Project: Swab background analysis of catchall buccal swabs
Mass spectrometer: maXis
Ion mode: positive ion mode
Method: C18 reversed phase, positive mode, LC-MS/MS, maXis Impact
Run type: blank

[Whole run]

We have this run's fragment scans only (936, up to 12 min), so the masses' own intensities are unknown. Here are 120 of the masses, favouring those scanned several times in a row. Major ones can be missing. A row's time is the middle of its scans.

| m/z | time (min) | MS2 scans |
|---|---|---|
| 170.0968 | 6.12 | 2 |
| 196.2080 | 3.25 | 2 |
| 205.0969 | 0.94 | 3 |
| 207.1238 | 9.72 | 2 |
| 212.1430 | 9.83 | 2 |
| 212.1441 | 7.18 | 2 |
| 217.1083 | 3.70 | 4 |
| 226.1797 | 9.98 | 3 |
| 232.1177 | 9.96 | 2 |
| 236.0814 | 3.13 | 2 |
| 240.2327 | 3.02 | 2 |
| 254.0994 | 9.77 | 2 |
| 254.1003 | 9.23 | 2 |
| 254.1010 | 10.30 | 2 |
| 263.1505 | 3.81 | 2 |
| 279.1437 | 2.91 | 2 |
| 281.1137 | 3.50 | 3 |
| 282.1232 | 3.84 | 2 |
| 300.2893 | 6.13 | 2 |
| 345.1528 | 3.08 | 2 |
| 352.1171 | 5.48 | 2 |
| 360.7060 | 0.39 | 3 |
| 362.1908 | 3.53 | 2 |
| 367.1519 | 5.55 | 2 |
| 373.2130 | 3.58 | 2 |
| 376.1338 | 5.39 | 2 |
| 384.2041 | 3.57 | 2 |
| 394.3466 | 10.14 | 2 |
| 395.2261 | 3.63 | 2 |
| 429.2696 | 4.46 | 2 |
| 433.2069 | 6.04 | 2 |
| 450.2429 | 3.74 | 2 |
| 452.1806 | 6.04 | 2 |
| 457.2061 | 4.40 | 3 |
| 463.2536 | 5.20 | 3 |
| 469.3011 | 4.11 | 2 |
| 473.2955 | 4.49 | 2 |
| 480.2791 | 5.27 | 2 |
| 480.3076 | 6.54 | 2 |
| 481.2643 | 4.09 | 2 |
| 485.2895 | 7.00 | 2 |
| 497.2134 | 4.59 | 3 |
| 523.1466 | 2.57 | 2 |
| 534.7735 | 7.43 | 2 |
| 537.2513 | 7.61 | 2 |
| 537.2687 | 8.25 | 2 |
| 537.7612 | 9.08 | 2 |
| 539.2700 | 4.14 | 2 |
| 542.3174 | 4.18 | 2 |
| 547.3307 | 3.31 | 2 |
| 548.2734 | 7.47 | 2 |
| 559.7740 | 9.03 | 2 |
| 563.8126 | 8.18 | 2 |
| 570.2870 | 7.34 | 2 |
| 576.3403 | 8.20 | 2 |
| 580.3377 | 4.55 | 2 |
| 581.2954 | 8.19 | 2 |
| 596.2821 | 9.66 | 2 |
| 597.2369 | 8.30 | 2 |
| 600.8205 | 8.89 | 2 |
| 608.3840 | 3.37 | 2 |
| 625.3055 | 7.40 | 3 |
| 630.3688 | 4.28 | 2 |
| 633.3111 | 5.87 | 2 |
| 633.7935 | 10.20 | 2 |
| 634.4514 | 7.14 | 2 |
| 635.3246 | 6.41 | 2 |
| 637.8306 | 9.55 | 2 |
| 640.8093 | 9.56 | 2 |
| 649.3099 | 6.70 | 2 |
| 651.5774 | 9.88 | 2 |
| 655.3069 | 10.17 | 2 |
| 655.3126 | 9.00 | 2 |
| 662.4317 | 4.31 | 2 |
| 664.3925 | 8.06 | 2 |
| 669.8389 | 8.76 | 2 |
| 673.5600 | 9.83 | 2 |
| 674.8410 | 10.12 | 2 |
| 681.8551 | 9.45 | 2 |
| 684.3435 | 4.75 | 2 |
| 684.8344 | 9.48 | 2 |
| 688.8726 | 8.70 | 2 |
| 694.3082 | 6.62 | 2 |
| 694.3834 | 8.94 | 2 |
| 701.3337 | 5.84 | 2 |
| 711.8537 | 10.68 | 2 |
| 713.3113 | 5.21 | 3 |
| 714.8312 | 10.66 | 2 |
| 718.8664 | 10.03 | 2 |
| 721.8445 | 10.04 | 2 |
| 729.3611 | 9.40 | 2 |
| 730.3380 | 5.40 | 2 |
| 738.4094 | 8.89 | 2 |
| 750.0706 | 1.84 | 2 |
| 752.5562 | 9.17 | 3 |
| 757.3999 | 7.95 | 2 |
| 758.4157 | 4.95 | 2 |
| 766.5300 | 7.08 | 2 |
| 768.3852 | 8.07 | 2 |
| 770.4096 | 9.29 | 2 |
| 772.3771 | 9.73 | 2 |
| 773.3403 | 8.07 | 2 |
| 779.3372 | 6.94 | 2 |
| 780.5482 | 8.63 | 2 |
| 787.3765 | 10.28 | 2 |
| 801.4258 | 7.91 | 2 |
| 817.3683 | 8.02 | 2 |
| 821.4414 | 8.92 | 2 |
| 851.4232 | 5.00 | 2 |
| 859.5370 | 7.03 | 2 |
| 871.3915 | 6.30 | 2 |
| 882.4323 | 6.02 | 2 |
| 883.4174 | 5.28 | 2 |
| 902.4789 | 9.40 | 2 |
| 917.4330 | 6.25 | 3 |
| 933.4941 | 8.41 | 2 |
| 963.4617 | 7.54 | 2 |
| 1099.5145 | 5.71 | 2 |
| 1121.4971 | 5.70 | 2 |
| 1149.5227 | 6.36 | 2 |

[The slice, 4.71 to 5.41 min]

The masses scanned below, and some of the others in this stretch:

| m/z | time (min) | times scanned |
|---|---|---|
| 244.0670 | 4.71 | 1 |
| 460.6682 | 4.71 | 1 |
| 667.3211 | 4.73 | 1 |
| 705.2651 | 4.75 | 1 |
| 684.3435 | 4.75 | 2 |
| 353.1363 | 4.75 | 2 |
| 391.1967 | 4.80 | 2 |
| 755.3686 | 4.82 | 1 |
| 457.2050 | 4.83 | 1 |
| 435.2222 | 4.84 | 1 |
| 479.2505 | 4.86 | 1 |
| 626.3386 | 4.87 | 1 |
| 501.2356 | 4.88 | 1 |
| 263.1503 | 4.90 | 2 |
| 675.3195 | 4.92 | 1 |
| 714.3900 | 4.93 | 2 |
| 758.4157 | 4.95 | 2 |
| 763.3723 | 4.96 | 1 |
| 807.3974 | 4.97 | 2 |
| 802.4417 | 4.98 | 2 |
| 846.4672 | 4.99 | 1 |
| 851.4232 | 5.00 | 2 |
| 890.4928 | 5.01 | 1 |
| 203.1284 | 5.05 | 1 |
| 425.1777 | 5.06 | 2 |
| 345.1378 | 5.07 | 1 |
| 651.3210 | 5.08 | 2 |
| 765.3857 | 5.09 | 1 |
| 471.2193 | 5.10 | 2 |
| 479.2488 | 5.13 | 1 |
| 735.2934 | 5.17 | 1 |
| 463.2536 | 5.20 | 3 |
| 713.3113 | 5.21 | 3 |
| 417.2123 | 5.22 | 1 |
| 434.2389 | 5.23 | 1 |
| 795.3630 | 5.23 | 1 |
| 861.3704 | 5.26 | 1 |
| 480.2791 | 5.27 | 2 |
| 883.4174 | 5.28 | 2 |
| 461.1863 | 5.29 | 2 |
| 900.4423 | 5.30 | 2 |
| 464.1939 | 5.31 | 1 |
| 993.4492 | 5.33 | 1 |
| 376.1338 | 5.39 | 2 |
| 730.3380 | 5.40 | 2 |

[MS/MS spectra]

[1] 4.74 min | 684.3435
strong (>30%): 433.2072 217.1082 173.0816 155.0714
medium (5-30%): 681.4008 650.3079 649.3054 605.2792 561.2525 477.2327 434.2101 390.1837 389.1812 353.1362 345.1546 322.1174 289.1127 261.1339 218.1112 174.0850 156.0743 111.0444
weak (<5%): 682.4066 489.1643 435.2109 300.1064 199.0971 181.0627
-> Ion C30H54NO16+, likely [M+NH4]+ of C30H50O16; structure open. Class: Carboxylic acids and derivatives.
Peak formulas, by exact mass:
111.0444 C6H7O2+
155.0714 C8H11O3+
173.0816 C8H13O4+
199.0971 C10H15O4+
217.1082 C10H17O5+
261.1339 C12H21O6+
289.1127 C9H21O10+
322.1174 C12H20NO9+
345.1546 C16H25O8+
389.1812 C18H29O9+
433.2072 C20H33O10+
477.2327 C22H37O11+
605.2792 C28H45O14+
649.3054 C30H49O15+ loss of H2O + NH3
Candidates for C30H50O16 [M+NH4]+, with the chance of each:
O=C(CCCCC(=O)OCCOCCOC(=O)CCCCC(=O)OCCOCCOC(=O)CCCCC(=O)OCCO)OCCO (in silico): 0.07
O=C(O)CCCCC(=O)OCCOCCOC(=O)CCCCC(=O)OCCOCCOC(=O)CCCCC(=O)OCCOCCO (in silico): 0.06
other: 0.87

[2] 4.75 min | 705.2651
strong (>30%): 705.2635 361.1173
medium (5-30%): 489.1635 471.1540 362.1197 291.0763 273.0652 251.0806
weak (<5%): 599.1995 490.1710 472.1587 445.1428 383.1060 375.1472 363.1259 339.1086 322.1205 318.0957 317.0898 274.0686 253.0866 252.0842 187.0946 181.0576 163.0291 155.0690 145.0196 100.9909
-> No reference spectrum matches. Ranked ion formulas (unconfirmed): C35H46O13P+ 0.56. If right, neutral C35H45O13P, [M+H]+. If C35H46O13P+: assigned ions: 317.0898 C13H17O9+, 291.0763 C15H16O4P+, 273.0652 C15H14O3P+, 251.0806 C13H16O3P+.

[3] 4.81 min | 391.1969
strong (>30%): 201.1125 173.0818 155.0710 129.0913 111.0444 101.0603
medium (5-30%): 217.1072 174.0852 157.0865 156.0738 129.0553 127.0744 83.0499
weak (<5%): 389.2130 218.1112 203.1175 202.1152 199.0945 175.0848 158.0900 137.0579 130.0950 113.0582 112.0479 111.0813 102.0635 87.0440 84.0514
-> Ion C18H31O9+, likely [M+H]+ of C18H30O9; structure open.
Peak formulas, by exact mass:
83.0499 C5H7O+
101.0603 C5H9O2+
111.0444 C6H7O2+
127.0744 C7H11O2+
129.0553 C6H9O3+
129.0913 C7H13O2+
155.0710 C8H11O3+
157.0865 C8H13O3+
173.0818 C8H13O4+
201.1125 C10H17O4+
217.1072 C10H17O5+

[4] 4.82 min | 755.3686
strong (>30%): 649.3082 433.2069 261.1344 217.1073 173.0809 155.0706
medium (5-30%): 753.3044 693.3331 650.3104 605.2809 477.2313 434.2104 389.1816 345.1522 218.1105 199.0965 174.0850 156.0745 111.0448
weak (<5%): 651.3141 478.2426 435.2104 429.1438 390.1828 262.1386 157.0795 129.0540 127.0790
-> Ion C34H59O18+, likely [M+H]+ of C34H58O18; structure open.
Peak formulas, by exact mass:
111.0448 C6H7O2+
155.0706 C8H11O3+
173.0809 C8H13O4+
199.0965 C10H15O4+
217.1073 C10H17O5+
261.1344 C12H21O6+
389.1816 C18H29O9+
433.2069 C20H33O10+
477.2313 C22H37O11+
605.2809 C28H45O14+
649.3082 C30H49O15+
693.3331 C32H53O16+ loss of C2H6O2

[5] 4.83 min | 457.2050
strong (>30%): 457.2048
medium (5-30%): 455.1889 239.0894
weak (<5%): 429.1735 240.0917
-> Ion formula C20H34NaO10+; adduct and structure open. Another ion of the same compound would help confirm this.

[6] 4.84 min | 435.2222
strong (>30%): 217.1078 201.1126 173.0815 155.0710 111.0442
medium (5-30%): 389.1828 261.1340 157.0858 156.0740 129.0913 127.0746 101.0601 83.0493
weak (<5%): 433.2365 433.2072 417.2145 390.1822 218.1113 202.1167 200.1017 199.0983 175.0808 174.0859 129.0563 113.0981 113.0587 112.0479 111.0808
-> Ion C20H35O10+, likely [M+H]+ of C20H34O10; structure open. Class: Carboxylic acids and derivatives.
Peak formulas, by exact mass:
83.0493 C5H7O+
101.0601 C5H9O2+
111.0442 C6H7O2+
127.0746 C7H11O2+
129.0913 C7H13O2+
155.0710 C8H11O3+
157.0858 C8H13O3+
173.0815 C8H13O4+
201.1126 C10H17O4+
217.1078 C10H17O5+
261.1340 C12H21O6+
389.1828 C18H29O9+ loss of C2H6O

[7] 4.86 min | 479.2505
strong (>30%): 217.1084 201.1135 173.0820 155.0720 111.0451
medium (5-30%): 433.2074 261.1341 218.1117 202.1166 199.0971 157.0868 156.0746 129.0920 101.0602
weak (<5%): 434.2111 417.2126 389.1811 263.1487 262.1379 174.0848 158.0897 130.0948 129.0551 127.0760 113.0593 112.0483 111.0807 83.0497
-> Ion C22H39O11+, likely [M+H]+ of C22H38O11; structure open.
Peak formulas, by exact mass:
101.0602 C5H9O2+
111.0451 C6H7O2+
129.0551 C6H9O3+
129.0920 C7H13O2+
155.0720 C8H11O3+
157.0868 C8H13O3+
173.0820 C8H13O4+
199.0971 C10H15O4+
201.1135 C10H17O4+
217.1084 C10H17O5+
261.1341 C12H21O6+
417.2126 C20H33O9+ loss of C2H6O2
433.2074 C20H33O10+ loss of C2H6O
Candidates for C22H38O11 [M+H]+, with the chance of each:
CCOC(=O)CCCCC(=O)OCCOCCOCCOC(=O)CCCCC(=O)OCCO (in silico): 0.07
CCOC(=O)CCCCC(=O)OCCOCCOC(=O)CCCCC(=O)OCCOCCO (in silico): 0.03
other: 0.90

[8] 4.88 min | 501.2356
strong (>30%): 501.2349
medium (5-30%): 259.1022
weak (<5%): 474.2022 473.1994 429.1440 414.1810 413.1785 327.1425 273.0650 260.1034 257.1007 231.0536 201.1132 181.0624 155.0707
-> Appears at about the same time as scan 7, and the two masses fit one molecule, C22H38O11, as [M+H]+ there and [M+Na]+ here. That would make the ion C22H38NaO11+.
Peak formulas, by exact mass:
155.0707 C8H11O3+
201.1132 C10H17O4+
259.1022 C8H19O9+
473.1994 C20H34NaO11+ loss of C2H4
501.2349 precursor

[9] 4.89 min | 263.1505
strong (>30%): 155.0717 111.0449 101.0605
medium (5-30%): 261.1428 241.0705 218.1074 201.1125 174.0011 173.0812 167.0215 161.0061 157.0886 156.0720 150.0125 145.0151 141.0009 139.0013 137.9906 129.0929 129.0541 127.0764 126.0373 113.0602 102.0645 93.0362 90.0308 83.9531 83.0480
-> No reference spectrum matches. Ranked ion formulas (unconfirmed): C13H19N4O2+ 0.25; C12H23O6+ 0.11. Low-mass fragments fit 129.0929 C7H13O2+.

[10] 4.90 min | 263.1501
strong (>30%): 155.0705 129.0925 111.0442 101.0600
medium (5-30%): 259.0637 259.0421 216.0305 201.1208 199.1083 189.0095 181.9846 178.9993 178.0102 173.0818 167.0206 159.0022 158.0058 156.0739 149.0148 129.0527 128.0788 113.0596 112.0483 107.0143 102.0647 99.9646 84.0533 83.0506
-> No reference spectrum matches. Ranked ion formulas (unconfirmed): C12H23O6+ 0.23; C13H19N4O2+ 0.13.

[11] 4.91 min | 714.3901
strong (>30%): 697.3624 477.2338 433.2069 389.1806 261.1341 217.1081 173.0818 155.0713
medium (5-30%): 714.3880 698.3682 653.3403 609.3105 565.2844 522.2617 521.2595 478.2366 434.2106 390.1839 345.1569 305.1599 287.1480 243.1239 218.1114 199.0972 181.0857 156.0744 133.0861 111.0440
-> Ion C32H60NO16+, likely [M+NH4]+ of C32H56O16; structure open.
Peak formulas, by exact mass:
111.0440 C6H7O2+
133.0861 C6H13O3+
155.0713 C8H11O3+
173.0818 C8H13O4+
181.0857 C10H13O3+
199.0972 C10H15O4+
217.1081 C10H17O5+
243.1239 C12H19O5+
261.1341 C12H21O6+
287.1480 C14H23O6+
305.1599 C14H25O7+
345.1569 C16H25O8+
389.1806 C18H29O9+
433.2069 C20H33O10+
477.2338 C22H37O11+
521.2595 C24H41O12+
565.2844 C26H45O13+
609.3105 C28H49O14+
653.3403 C30H53O15+ loss of C2H7NO
697.3624 C32H57O16+ loss of NH3
714.3880 precursor

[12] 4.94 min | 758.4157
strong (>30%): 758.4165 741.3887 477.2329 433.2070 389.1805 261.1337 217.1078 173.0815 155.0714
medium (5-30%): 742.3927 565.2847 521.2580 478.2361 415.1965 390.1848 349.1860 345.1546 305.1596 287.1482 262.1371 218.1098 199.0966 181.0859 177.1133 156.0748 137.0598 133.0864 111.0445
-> Ion formula probably C34H64NO17+.
Peak formulas, by exact mass:
111.0445 C6H7O2+
133.0864 C6H13O3+
137.0598 C8H9O2+
155.0714 C8H11O3+
173.0815 C8H13O4+
177.1133 C8H17O4+
181.0859 C10H13O3+
199.0966 C10H15O4+
217.1078 C10H17O5+
261.1337 C12H21O6+
287.1482 C14H23O6+
305.1596 C14H25O7+
345.1546 C16H25O8+
349.1860 C16H29O8+
389.1805 C18H29O9+
415.1965 C20H31O9+
433.2070 C20H33O10+
477.2329 C22H37O11+
521.2580 C24H41O12+
565.2847 C26H45O13+
741.3887 C34H61O17+ loss of NH3
758.4165 precursor

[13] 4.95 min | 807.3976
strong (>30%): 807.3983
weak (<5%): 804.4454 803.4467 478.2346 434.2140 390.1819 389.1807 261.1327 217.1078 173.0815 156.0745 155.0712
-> Ion C36H64NaO18+, likely [M+Na]+ of C36H64O18; structure open. Another ion of the same compound would help confirm this.
Peak formulas, by exact mass:
155.0712 C8H11O3+
173.0815 C8H13O4+
217.1078 C10H17O5+
807.3983 precursor

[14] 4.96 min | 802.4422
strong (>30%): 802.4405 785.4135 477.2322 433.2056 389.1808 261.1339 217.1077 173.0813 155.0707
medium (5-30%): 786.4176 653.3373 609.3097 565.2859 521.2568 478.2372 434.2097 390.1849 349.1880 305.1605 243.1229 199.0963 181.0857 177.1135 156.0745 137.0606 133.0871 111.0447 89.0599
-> Comes out with scan 13, and together they fit one molecule, C36H64O18, as [M+Na]+ there and [M+NH4]+ here. The ion is then C36H68NO18+.
Peak formulas, by exact mass:
89.0599 C4H9O2+
111.0447 C6H7O2+
133.0871 C6H13O3+
137.0606 C8H9O2+
155.0707 C8H11O3+
173.0813 C8H13O4+
177.1135 C8H17O4+
181.0857 C10H13O3+
199.0963 C10H15O4+
217.1077 C10H17O5+
243.1229 C12H19O5+
261.1339 C12H21O6+
305.1605 C14H25O7+
349.1880 C16H29O8+
389.1808 C18H29O9+
477.2322 C22H37O11+
521.2568 C24H41O12+
565.2859 C26H45O13+
609.3097 C28H49O14+
653.3373 C30H53O15+
785.4135 C36H65O18+ loss of NH3
802.4405 precursor

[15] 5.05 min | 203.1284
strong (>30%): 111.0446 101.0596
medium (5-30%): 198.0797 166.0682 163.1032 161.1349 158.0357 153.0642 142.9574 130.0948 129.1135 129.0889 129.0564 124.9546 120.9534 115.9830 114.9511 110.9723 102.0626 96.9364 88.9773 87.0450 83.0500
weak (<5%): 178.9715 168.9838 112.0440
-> Ion C10H19O4+, likely [M+H]+ of C10H18O4; structure open.
Peak formulas, by exact mass:
83.0500 C5H7O+
87.0450 C4H7O2+
101.0596 C5H9O2+
111.0446 C6H7O2+
129.0564 C6H9O3+ loss of C4H10O

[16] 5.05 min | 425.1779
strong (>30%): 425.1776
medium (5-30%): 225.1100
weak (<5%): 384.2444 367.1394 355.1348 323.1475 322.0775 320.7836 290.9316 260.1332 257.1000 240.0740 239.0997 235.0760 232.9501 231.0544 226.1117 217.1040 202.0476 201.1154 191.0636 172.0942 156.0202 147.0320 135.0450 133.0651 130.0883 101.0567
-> Ion C19H30NaO9+, likely [M+Na]+ of C19H30O9; structure open. Another ion of the same compound would help confirm this.
Peak formulas, by exact mass:
133.0651 C9H9O+
135.0450 C8H7O2+
355.1348 C15H24NaO8+ loss of C4H6O
425.1776 precursor

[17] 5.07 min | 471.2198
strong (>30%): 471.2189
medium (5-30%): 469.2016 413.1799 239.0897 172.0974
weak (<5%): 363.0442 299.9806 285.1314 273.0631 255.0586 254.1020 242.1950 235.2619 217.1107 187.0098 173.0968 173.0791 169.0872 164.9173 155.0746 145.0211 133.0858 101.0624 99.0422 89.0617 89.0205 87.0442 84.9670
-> Ion formula probably C21H36NaO10+. Another ion of the same compound would help confirm this.

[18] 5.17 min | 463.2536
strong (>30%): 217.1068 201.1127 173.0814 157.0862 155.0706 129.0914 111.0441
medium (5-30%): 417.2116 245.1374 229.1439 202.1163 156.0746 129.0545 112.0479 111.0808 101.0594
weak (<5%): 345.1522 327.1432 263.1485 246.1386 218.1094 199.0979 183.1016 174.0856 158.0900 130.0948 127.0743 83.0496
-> Ion C22H39O10+, likely [M+H]+ of C22H38O10; structure open.
Peak formulas, by exact mass:
101.0594 C5H9O2+
111.0441 C6H7O2+
111.0808 C7H11O+
129.0545 C6H9O3+
129.0914 C7H13O2+
155.0706 C8H11O3+
157.0862 C8H13O3+
173.0814 C8H13O4+
201.1127 C10H17O4+
217.1068 C10H17O5+
229.1439 C12H21O4+
245.1374 C12H21O5+
345.1522 C16H25O8+
417.2116 C20H33O9+ loss of C2H6O

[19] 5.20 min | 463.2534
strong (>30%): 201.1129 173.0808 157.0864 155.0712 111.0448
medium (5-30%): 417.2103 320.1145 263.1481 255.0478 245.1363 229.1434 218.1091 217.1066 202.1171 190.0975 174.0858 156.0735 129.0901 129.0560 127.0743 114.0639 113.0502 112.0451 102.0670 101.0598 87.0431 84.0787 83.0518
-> Ion C22H39O10+, likely [M+H]+ of C22H38O10; structure open.
Peak formulas, by exact mass:
87.0431 C4H7O2+
101.0598 C5H9O2+
111.0448 C6H7O2+
127.0743 C7H11O2+
129.0560 C6H9O3+
129.0901 C7H13O2+
155.0712 C8H11O3+
157.0864 C8H13O3+
173.0808 C8H13O4+
201.1129 C10H17O4+
217.1066 C10H17O5+
229.1434 C12H21O4+
245.1363 C12H21O5+
263.1481 C12H23O6+
417.2103 C20H33O9+ loss of C2H6O

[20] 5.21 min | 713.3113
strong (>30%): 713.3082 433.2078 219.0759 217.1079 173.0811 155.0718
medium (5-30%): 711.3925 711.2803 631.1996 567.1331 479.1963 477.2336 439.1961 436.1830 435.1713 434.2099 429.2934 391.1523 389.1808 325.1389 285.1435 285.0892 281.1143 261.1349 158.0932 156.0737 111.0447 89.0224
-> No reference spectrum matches. No formula scored well. Low-mass fragments fit 89.0224 C3H5O3+.

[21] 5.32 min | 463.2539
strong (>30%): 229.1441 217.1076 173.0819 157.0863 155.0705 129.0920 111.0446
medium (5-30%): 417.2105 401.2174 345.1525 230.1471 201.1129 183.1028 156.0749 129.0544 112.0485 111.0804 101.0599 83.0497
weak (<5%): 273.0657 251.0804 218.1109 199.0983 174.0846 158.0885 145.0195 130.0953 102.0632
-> Ion C22H39O10+, likely [M+H]+ of C22H38O10; structure open.
Peak formulas, by exact mass:
83.0497 C5H7O+
101.0599 C5H9O2+
111.0446 C6H7O2+
111.0804 C7H11O+
129.0544 C6H9O3+
129.0920 C7H13O2+
155.0705 C8H11O3+
157.0863 C8H13O3+
173.0819 C8H13O4+
183.1028 C10H15O3+
201.1129 C10H17O4+
217.1076 C10H17O5+
229.1441 C12H21O4+
345.1525 C16H25O8+
401.2174 C20H33O8+ loss of C2H6O2
417.2105 C20H33O9+ loss of C2H6O

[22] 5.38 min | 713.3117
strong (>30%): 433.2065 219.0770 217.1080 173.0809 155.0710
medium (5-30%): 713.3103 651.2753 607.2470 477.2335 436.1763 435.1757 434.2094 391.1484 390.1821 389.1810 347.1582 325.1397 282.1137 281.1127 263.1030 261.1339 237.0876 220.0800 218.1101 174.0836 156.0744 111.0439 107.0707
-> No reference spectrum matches. No formula scored well.

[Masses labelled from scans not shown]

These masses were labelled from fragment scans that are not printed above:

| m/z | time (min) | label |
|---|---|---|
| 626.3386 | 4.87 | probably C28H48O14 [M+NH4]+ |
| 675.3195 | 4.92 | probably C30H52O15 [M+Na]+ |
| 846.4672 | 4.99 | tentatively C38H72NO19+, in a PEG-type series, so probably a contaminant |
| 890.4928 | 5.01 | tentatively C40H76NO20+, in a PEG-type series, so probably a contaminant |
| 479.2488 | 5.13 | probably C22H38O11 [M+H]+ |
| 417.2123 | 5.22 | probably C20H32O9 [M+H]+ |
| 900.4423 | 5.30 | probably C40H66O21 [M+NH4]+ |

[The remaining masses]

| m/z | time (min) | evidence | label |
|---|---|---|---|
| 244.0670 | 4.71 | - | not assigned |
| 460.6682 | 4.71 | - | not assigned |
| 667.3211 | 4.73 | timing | probably [M+H]+ of the molecule that gives 684.3435 (C30H50O16) |
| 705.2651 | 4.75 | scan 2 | not assigned |
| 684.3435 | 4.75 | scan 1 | probably C30H50O16 [M+NH4]+ |
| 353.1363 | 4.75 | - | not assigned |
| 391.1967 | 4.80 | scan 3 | probably C18H30O9 [M+H]+ |
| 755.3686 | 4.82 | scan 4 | probably C34H58O18 [M+H]+ |
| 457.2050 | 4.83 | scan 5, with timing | probably [M+Na]+ of the molecule that gives 435.2222 (C20H34O10) |
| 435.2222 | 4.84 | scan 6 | probably C20H34O10 [M+H]+ |
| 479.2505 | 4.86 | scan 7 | probably C22H38O11 [M+H]+ |
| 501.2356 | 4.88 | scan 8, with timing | probably [M+Na]+ of the molecule that gives 479.2505 (C22H38O11) |
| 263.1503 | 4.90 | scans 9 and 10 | not assigned |
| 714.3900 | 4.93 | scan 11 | probably C32H56O16 [M+NH4]+, in a PEG-type series, so probably a contaminant |
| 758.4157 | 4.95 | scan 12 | tentatively C34H64NO17+, in a PEG-type series, so probably a contaminant |
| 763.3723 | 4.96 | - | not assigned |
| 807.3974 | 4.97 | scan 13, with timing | probably [M+Na]+ of the molecule that gives 802.4417 (C36H64O18), in a PEG-type series, so probably a contaminant |
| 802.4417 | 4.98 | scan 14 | probably C36H64O18 [M+NH4]+, in a PEG-type series, so probably a contaminant |
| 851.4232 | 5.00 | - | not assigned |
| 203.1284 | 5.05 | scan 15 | probably C10H18O4 [M+H]+ |
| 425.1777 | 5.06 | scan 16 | probably C19H30O9 [M+Na]+ |
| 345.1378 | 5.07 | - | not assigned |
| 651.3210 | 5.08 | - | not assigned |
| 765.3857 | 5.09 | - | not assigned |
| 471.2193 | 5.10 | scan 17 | tentatively C21H36NaO10+ |
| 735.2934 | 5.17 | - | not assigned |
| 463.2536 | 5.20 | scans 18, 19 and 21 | probably C22H38O10 [M+H]+ |
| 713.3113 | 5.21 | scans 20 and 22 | not assigned |
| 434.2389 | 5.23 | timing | probably [M+NH4]+ of the molecule that gives 417.2123 (C20H32O9) |
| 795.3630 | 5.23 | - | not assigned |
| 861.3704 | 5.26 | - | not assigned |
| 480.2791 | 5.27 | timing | probably [M+NH4]+ of the molecule that gives 463.2536 (C22H38O10) |
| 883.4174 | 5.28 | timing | probably [M+H]+ of the molecule that gives 900.4423 (C40H66O21) |
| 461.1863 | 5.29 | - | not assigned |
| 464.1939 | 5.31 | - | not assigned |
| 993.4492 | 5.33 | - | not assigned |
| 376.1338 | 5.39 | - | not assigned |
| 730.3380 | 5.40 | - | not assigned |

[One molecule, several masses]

- At 4.75 min, 2 masses probably come from one molecule, C30H50O16: 684.3435 [M+NH4]+ and 667.3211 [M+H]+.
- At 4.84 min, 2 masses probably come from one molecule, C20H34O10: 435.2222 [M+H]+ and 457.2050 [M+Na]+.
- At 4.86 min, 2 masses probably come from one molecule, C22H38O11: 479.2505 [M+H]+ and 501.2356 [M+Na]+.
- At 4.98 min, 2 masses probably come from one molecule, C36H64O18, in a PEG-type series, so probably a contaminant: 802.4417 [M+NH4]+ and 807.3974 [M+Na]+.
- At 5.20 min, 2 masses probably come from one molecule, C22H38O10: 463.2536 [M+H]+ and 480.2791 [M+NH4]+.
- At 5.22 min, 2 masses probably come from one molecule, C20H32O9: 417.2123 [M+H]+ and 434.2389 [M+NH4]+.
- At 5.30 min, 2 masses probably come from one molecule, C40H66O21: 900.4423 [M+NH4]+ and 883.4174 [M+H]+.